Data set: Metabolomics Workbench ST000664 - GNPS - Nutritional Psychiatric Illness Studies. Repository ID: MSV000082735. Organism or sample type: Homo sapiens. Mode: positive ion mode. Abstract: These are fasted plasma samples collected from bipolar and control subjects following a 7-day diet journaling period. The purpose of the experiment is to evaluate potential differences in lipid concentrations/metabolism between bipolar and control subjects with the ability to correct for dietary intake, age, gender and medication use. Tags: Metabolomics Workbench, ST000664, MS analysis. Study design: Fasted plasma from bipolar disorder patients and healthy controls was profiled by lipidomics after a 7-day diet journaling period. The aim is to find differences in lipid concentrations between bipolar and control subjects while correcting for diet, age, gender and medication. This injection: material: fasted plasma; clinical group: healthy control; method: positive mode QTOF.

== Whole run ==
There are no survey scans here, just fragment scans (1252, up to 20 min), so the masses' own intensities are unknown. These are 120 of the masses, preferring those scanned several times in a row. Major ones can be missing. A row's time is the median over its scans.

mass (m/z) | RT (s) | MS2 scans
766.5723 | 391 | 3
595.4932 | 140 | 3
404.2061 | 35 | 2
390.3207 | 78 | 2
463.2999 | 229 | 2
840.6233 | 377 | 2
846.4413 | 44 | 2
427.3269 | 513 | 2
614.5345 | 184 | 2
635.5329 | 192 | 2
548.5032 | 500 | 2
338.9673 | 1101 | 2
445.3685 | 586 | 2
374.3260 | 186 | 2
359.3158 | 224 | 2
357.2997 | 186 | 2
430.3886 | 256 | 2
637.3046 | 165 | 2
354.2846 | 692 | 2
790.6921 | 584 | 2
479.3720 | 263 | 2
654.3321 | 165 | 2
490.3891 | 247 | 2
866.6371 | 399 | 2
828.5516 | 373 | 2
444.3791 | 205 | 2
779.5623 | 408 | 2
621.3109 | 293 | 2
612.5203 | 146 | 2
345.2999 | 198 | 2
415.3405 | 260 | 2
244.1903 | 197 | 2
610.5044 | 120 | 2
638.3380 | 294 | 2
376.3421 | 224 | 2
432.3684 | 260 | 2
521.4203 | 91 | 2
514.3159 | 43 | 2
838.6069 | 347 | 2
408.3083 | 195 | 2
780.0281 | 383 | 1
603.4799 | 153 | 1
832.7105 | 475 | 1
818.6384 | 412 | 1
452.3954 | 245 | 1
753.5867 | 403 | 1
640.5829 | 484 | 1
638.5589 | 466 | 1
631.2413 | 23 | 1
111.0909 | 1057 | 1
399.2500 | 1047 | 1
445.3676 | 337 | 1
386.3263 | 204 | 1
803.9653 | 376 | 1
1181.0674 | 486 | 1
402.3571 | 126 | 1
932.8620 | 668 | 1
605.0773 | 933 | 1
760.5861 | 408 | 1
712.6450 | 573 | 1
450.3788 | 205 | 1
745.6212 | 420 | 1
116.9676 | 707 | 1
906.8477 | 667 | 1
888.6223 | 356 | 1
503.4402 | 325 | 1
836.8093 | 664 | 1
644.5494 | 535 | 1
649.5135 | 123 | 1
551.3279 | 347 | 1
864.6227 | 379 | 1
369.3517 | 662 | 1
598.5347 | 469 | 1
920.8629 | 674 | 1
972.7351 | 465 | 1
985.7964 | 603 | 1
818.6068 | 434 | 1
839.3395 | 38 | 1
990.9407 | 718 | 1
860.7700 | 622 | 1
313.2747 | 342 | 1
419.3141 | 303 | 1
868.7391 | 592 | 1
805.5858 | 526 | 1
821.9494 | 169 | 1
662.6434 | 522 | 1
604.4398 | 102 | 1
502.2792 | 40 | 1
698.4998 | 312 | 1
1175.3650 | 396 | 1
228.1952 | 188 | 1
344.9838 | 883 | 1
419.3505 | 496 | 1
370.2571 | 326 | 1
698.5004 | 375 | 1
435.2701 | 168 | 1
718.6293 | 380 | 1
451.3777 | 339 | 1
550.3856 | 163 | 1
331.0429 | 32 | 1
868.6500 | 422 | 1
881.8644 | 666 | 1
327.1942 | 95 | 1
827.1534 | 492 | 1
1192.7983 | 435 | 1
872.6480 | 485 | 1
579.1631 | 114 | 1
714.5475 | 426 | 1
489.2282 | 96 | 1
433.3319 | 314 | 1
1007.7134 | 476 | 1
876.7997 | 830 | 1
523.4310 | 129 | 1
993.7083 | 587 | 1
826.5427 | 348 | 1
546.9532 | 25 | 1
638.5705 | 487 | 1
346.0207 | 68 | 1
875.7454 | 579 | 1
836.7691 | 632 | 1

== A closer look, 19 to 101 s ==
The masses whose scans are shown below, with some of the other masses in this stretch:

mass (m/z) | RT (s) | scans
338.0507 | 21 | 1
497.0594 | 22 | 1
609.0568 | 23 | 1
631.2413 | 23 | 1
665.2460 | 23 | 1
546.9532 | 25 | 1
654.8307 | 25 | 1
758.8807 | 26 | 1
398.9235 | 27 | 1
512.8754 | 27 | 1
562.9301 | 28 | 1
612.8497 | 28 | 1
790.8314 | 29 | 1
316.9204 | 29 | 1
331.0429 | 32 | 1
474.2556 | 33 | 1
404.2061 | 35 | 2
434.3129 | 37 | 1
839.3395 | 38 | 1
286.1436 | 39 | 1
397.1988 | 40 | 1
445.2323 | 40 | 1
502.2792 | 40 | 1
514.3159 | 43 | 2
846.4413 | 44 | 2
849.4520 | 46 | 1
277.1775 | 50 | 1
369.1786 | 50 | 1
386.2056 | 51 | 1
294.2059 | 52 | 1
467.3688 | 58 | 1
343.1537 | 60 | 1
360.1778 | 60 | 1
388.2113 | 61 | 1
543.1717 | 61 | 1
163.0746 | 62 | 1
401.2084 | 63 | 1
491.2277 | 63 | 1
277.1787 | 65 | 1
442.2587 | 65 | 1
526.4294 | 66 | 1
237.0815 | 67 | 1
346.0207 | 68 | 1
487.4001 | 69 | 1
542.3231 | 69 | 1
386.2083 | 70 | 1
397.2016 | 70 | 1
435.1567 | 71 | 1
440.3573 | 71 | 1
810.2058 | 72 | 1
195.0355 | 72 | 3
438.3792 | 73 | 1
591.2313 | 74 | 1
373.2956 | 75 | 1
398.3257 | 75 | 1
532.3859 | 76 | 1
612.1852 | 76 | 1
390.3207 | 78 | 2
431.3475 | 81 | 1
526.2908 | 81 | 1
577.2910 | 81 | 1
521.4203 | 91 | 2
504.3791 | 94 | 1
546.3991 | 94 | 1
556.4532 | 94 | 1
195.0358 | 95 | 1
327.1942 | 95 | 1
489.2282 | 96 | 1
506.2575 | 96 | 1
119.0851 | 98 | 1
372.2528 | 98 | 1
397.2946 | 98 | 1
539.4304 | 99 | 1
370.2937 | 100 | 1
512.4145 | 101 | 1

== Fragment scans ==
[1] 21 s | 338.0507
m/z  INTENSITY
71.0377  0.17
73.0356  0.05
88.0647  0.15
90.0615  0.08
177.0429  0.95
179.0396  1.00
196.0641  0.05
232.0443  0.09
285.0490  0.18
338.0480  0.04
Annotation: Ranked ion formulas (unconfirmed): C15H16NO4S2+, score 0.56. Top candidate: [M+H]+ of C15H15NO4S2. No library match.

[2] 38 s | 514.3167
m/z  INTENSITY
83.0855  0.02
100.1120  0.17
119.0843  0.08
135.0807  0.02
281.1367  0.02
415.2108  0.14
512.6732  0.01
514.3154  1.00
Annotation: By mass alone: 100.1120 C6H14N+, 83.0855 C6H11+. No formula scored well. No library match.

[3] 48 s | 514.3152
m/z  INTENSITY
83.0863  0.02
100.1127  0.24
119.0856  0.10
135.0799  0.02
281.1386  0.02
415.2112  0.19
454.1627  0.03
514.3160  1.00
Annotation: Ranked ion formulas (unconfirmed): C30H44NO6+, score 0.52. Under C30H44NO6+: peaks explained: 415.2112 C24H31O6+, 281.1386 C15H21O5+, 135.0799 C9H11O+, 119.0856 C9H11+, 100.1127 C6H14N+, 83.0863 C6H11+. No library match.

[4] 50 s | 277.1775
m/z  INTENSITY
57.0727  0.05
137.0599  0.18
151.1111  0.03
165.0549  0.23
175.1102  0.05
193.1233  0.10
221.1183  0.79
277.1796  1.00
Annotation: Tentative composition C17H25O3+. (p = 0.80).
Peak formulas, by exact mass: 277.1796 precursor; 221.1183 C13H17O3+ (C4H8 lost); 193.1233 C12H17O2+ (C5H8O lost); 165.0549 C9H9O3+; 151.1111 C10H15O+; 137.0599 C8H9O2+

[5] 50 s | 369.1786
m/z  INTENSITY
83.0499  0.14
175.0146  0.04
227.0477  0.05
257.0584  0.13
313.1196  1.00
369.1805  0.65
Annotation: Tentative composition C21H25N2O4+. This scan alone may not settle the call. (p = 0.68).
Peak formulas, by exact mass: 369.1805 precursor; 313.1196 C17H17N2O4+ (C4H8 lost); 83.0499 C5H7O+

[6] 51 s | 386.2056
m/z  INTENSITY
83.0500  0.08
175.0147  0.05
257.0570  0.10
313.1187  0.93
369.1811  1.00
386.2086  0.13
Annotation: Tentative composition C19H33NO5P+. (p = 0.57).
Peak formulas, by exact mass: 386.2086 precursor; 369.1811 C19H30O5P+ (NH3 lost); 313.1187 C15H22O5P+ (C4H11N lost); 257.0570 C11H14O5P+; 175.0147 C6H8O4P+; 83.0500 C5H7O+

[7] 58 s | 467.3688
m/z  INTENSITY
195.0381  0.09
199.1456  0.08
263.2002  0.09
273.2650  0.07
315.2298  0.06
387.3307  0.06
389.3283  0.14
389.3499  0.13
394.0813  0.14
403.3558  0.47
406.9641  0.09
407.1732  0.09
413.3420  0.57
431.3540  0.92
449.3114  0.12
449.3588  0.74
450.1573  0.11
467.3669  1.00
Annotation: Mass differences fit H2O to 449.3588, CH2O2 + H2O to 403.3558. No formula scored well. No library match.

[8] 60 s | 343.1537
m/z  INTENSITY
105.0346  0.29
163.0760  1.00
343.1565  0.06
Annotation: [M+H]+ of C20H22O5; best candidate, uncertain: Di(propylene glycol) dibenzoate, CC(COCC(C)OC(=O)c1ccccc1)OC(=O)c1ccccc1. (p = 0.69). Likely class: Benzene and substituted derivatives.
Candidates for C20H22O5 [M+H]+, with the chance of each: Di(propylene glycol) dibenzoate, CC(COCC(C)OC(=O)c1ccccc1)OC(=O)c1ccccc1 0.69; 2-(2-benzoyloxypropoxy)propyl benzoate, CC(COC(=O)c1ccccc1)OCC(C)OC(=O)c1ccccc1 0.09; 3-(3-benzoyloxypropoxy)propyl benzoate, O=C(OCCCOCCCOC(=O)c1ccccc1)c1ccccc1 0.08; 2-(1-benzoyloxypropan-2-yloxy)propyl benzoate, CC(COC(=O)c1ccccc1)OC(C)COC(=O)c1ccccc1 0.08; not listed 0.06
Peak formulas, by exact mass: 343.1565 precursor; 163.0760 C10H11O2+; 105.0346 C7H5O+

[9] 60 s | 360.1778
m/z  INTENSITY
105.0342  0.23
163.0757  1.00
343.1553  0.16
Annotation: Elutes with scan 8, and the two masses fit one molecule, C20H22O5, as [M+H]+ there and [M+NH4]+ here. [M+NH4]+ of C20H22O5; a weak lead is Di(propylene glycol) dibenzoate, CC(COCC(C)OC(=O)c1ccccc1)OC(=O)c1ccccc1 or something close to it. (p = 0.58).
Candidates for C20H22O5 [M+NH4]+, with the chance of each: Di(propylene glycol) dibenzoate, CC(COCC(C)OC(=O)c1ccccc1)OC(=O)c1ccccc1 0.40; 3-(3-benzoyloxypropoxy)propyl benzoate, O=C(OCCCOCCCOC(=O)c1ccccc1)c1ccccc1 0.08; 2-(2-benzoyloxypropoxy)propyl benzoate, CC(COC(=O)c1ccccc1)OCC(C)OC(=O)c1ccccc1 0.04; 2-(1-benzoyloxypropan-2-yloxy)propyl benzoate, CC(COC(=O)c1ccccc1)OC(C)COC(=O)c1ccccc1 0.03; not listed 0.45
Peak formulas, by exact mass: 343.1553 C20H23O5+ (NH3 lost); 163.0757 C10H11O2+; 105.0342 C7H5O+

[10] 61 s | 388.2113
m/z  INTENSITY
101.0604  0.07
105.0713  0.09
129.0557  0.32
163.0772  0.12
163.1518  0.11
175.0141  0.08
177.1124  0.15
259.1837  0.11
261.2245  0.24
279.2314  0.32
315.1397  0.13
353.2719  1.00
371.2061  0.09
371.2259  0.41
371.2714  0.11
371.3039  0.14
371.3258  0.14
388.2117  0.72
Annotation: By mass alone: 129.0557 C6H9O3+, 101.0604 C5H9O2+. No formula scored well. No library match.

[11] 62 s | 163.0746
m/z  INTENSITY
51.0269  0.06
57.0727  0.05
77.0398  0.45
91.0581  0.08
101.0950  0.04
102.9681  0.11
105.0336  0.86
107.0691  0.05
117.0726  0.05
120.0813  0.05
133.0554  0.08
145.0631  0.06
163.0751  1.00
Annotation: Tentative composition C10H11O2+. This scan alone may not settle the call. (p = 0.89).
Candidates, with the chance of each: Benzoylacetone, CC(=O)CC(=O)c1ccccc1 as [M+H]+ 0.18; Allyl benzoate, C=CCOC(=O)c1ccccc1 as [M+H]+ 0.08; 3-hydroxypropyl benzoate, O=C(OCCCO)c1ccccc1 as [M+H-H2O]+ 0.04; not listed 0.70
Peak formulas, by exact mass: 163.0751 precursor; 105.0336 C7H5O+ (C3H6O lost)

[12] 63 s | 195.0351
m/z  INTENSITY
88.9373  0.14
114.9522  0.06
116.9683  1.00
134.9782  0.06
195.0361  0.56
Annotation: Reads as inorganic or metal-containing ion. (p = 0.80)

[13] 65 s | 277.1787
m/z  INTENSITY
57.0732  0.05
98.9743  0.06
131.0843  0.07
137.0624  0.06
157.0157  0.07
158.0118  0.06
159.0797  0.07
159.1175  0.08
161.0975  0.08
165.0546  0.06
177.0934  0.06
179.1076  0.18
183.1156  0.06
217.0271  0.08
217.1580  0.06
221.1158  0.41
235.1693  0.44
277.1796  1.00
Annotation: The ion is C17H25O3+. This scan alone may not settle the call.

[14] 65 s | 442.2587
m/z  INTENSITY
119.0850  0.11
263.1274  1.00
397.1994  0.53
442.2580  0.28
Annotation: Ranked ion formulas (unconfirmed): C26H36NO5+, score 0.75. Under C26H36NO5+: fragment formulas: 397.1994 C24H29O5+, 263.1274 C15H19O4+, 119.0850 C9H11+. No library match.

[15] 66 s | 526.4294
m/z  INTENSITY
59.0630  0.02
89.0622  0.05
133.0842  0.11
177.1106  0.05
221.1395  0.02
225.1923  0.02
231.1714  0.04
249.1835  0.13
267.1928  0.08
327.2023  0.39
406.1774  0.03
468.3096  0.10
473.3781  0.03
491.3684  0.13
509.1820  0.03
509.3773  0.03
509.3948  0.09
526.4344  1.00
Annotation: The ion is C27H60NO8+. This scan alone may not settle the call.

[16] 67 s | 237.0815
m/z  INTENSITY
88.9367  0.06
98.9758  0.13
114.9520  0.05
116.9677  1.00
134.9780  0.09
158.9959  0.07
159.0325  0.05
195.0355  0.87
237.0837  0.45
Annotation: Reads as inorganic or metal-containing ion. (p = 0.93)

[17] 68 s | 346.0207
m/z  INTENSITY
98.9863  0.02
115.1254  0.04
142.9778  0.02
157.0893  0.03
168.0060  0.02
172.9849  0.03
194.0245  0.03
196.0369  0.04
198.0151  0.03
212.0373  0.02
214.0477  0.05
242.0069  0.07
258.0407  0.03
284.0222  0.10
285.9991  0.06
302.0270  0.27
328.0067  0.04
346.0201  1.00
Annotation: Reads as metal adduct ion. (p = 0.65)

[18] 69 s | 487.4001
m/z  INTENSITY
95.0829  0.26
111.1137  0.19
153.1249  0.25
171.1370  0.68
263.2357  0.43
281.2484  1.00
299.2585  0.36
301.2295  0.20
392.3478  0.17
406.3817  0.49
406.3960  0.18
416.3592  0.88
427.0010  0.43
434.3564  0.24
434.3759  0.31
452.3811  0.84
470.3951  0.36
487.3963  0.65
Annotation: Tentative composition C28H55O6+. This scan alone may not settle the call.

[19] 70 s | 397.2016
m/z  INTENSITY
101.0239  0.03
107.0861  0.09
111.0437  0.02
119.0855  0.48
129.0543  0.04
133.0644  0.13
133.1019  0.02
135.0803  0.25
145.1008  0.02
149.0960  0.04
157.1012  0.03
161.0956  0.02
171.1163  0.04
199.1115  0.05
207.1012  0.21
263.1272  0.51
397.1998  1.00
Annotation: Tentative composition C24H29O5+. (p = 0.58).
Candidates for C24H30O6 [M+H-H2O]+, with the chance of each: Dimethyldibenzylidene sorbitol, Cc1ccc(C2OC3COC(c4ccc(C)c(C)c4)OC3C(C(O)CO)O2)cc1C 0.10; Cc1cc(C)cc(C2OC3COC(c4cc(C)cc(C)c4)OC3C(C(O)CO)O2)c1 0.03; not listed 0.87
Peak formulas, by exact mass: 397.1998 precursor; 263.1272 C15H19O4+; 207.1012 C12H15O3+; 199.1115 C14H15O+; 171.1163 C13H15+; 161.0956 C11H13O+; 157.1012 C12H13+; 149.0960 C10H13O+; 145.1008 C11H13+; 135.0803 C9H11O+; 133.1019 C10H13+; 133.0644 C9H9O+; 129.0543 C6H9O3+; 119.0855 C9H11+; 111.0437 C6H7O2+; 107.0861 C8H11+; 101.0239 C4H5O3+

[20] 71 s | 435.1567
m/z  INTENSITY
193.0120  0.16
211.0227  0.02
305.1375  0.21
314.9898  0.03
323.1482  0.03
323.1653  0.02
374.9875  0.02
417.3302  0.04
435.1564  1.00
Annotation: Tentative composition C24H28KO5+. This ion alone may not settle the call.

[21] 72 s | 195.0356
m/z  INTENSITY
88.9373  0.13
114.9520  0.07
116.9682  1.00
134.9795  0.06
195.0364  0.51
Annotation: Reads as inorganic or metal-containing ion. (p = 0.80)

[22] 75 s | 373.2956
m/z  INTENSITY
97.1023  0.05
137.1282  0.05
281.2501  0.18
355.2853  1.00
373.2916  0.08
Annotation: A weak lead: MG 18:1;O, C21H40O5, [M+H]+. This scan alone may not settle the call. (p = 0.55).
Peak formulas, by exact mass: 373.2916 precursor; 355.2853 C21H39O4+ (H2O lost); 97.1023 C7H13+

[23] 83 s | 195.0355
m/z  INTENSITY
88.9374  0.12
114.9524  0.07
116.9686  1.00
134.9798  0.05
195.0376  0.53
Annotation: Reads as inorganic or metal-containing ion. (p = 0.80)

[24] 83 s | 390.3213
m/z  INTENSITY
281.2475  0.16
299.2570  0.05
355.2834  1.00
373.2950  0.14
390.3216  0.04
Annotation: Elutes with scan 22, and the two masses fit one molecule, C21H40O5, as [M+H]+ there and [M+NH4]+ here. So this ion is probably C21H44NO5+.
Peak formulas, by exact mass: 390.3216 precursor; 373.2950 C21H41O5+ (NH3 lost); 355.2834 C21H39O4+ (H2O + NH3 lost); 299.2570 C18H35O3+ (C3H9NO2 lost); 281.2475 C18H33O2+

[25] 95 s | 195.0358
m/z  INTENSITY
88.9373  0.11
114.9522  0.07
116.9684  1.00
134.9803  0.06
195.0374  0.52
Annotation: Reads as inorganic or metal-containing ion. (p = 0.80)

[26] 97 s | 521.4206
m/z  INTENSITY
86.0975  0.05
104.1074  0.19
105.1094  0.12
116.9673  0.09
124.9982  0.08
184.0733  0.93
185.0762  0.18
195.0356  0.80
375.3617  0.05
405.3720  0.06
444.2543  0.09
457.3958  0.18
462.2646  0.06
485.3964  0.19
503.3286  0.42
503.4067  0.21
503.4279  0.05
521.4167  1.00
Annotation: By mass alone: 104.1074 C5H14NO+, 86.0975 C5H12N+. No formula scored well. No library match.

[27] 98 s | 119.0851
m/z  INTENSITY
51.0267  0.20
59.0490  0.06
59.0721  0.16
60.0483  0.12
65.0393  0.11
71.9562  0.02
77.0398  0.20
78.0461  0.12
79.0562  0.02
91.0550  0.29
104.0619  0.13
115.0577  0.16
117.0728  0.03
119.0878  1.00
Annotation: Mass differences fit C2H4 to 91.0550. By mass alone: 91.0550 C7H7+, 65.0393 C5H5+. No formula scored well. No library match.

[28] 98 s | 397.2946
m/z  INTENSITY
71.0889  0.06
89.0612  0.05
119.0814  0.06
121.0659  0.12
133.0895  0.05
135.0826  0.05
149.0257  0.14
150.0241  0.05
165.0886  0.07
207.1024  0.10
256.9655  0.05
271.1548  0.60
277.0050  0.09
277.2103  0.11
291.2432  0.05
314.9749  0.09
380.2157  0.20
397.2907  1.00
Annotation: By mass alone: 121.0659 C8H9O+, 119.0814 C4H11N2O2+. No formula scored well. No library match.

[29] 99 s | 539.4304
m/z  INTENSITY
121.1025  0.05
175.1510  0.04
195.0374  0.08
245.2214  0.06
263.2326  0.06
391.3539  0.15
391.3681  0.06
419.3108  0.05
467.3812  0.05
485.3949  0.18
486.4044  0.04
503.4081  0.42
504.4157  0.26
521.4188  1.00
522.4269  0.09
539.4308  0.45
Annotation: Mass differences fit H2O to 521.4188, 2 H2O to 503.4081. No formula scored well. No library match.

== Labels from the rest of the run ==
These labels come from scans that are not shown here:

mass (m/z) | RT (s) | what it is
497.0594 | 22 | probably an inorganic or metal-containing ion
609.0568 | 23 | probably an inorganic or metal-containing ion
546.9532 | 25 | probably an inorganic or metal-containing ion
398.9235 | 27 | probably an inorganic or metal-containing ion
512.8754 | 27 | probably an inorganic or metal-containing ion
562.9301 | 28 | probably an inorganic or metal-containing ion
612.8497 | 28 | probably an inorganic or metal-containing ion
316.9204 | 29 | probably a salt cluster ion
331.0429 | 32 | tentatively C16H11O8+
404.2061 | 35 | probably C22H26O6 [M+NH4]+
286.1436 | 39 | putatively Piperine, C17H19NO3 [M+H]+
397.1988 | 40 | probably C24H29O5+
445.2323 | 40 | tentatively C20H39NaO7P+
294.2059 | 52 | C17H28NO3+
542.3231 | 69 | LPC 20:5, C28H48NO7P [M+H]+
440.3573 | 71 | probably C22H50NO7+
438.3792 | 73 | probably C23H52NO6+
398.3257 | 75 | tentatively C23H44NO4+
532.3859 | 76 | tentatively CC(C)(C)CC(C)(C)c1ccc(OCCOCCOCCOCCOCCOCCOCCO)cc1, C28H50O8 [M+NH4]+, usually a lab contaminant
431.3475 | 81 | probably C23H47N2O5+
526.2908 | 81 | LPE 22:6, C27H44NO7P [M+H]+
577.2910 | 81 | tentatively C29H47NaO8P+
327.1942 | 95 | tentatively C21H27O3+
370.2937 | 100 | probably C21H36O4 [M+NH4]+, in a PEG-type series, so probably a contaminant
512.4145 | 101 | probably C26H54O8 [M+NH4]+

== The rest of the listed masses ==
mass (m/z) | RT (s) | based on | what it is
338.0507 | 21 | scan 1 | unknown
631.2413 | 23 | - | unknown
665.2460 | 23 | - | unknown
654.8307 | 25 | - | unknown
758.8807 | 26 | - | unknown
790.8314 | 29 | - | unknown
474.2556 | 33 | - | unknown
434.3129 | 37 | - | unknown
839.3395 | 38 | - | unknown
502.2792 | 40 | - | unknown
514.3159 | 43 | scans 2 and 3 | unknown
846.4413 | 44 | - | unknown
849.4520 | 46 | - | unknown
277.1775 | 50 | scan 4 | tentatively C17H25O3+
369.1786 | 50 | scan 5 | tentatively C21H25N2O4+
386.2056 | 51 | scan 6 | tentatively C19H33NO5P+
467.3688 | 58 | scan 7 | unknown
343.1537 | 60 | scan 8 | tentatively Di(propylene glycol) dibenzoate, C20H22O5 [M+H]+, usually a lab contaminant
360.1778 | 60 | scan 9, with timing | probably [M+NH4]+ of the molecule that gives 343.1537 (tentatively Di(propylene glycol) dibenzoate), usually a lab contaminant
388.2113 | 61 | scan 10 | unknown
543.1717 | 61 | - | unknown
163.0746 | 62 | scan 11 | tentatively C10H11O2+
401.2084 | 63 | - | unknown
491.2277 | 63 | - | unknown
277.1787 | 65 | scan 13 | probably C17H25O3+
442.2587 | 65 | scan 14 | unknown
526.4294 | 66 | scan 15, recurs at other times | probably C27H60NO8+ (perhaps background, or a peak's tail)
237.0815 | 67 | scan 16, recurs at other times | probably an inorganic or metal-containing ion (perhaps background, or a peak's tail)
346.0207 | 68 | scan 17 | probably a metal adduct ion
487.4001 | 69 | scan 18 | tentatively C28H55O6+
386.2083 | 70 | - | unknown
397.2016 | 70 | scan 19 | tentatively C24H29O5+
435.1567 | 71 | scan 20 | tentatively C24H28KO5+
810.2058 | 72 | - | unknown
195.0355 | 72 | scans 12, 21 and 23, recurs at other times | probably an inorganic or metal-containing ion (perhaps background, or a peak's tail)
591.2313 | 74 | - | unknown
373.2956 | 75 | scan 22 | tentatively MG 18:1;O, C21H40O5 [M+H]+
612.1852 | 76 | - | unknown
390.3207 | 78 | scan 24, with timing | probably [M+NH4]+ of the molecule that gives 373.2956 (tentatively MG 18:1;O)
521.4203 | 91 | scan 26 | unknown
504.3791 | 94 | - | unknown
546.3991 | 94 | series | probably an ethoxylated polymer, in a series with steps of C2H4O
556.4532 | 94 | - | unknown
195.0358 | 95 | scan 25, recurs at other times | probably an inorganic or metal-containing ion (perhaps background, or a peak's tail)
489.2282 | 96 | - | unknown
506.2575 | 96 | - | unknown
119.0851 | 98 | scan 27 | unknown
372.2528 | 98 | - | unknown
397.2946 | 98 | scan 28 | unknown
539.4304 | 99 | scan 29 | unknown

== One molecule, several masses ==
- At 60 s, 2 masses probably come from one molecule, tentatively Di(propylene glycol) dibenzoate (C20H22O5), usually a lab contaminant: 343.1537 [M+H]+ and 360.1778 [M+NH4]+.
- At 75 s, 2 masses probably come from one molecule, tentatively MG 18:1;O (C21H40O5): 373.2956 [M+H]+ and 390.3207 [M+NH4]+.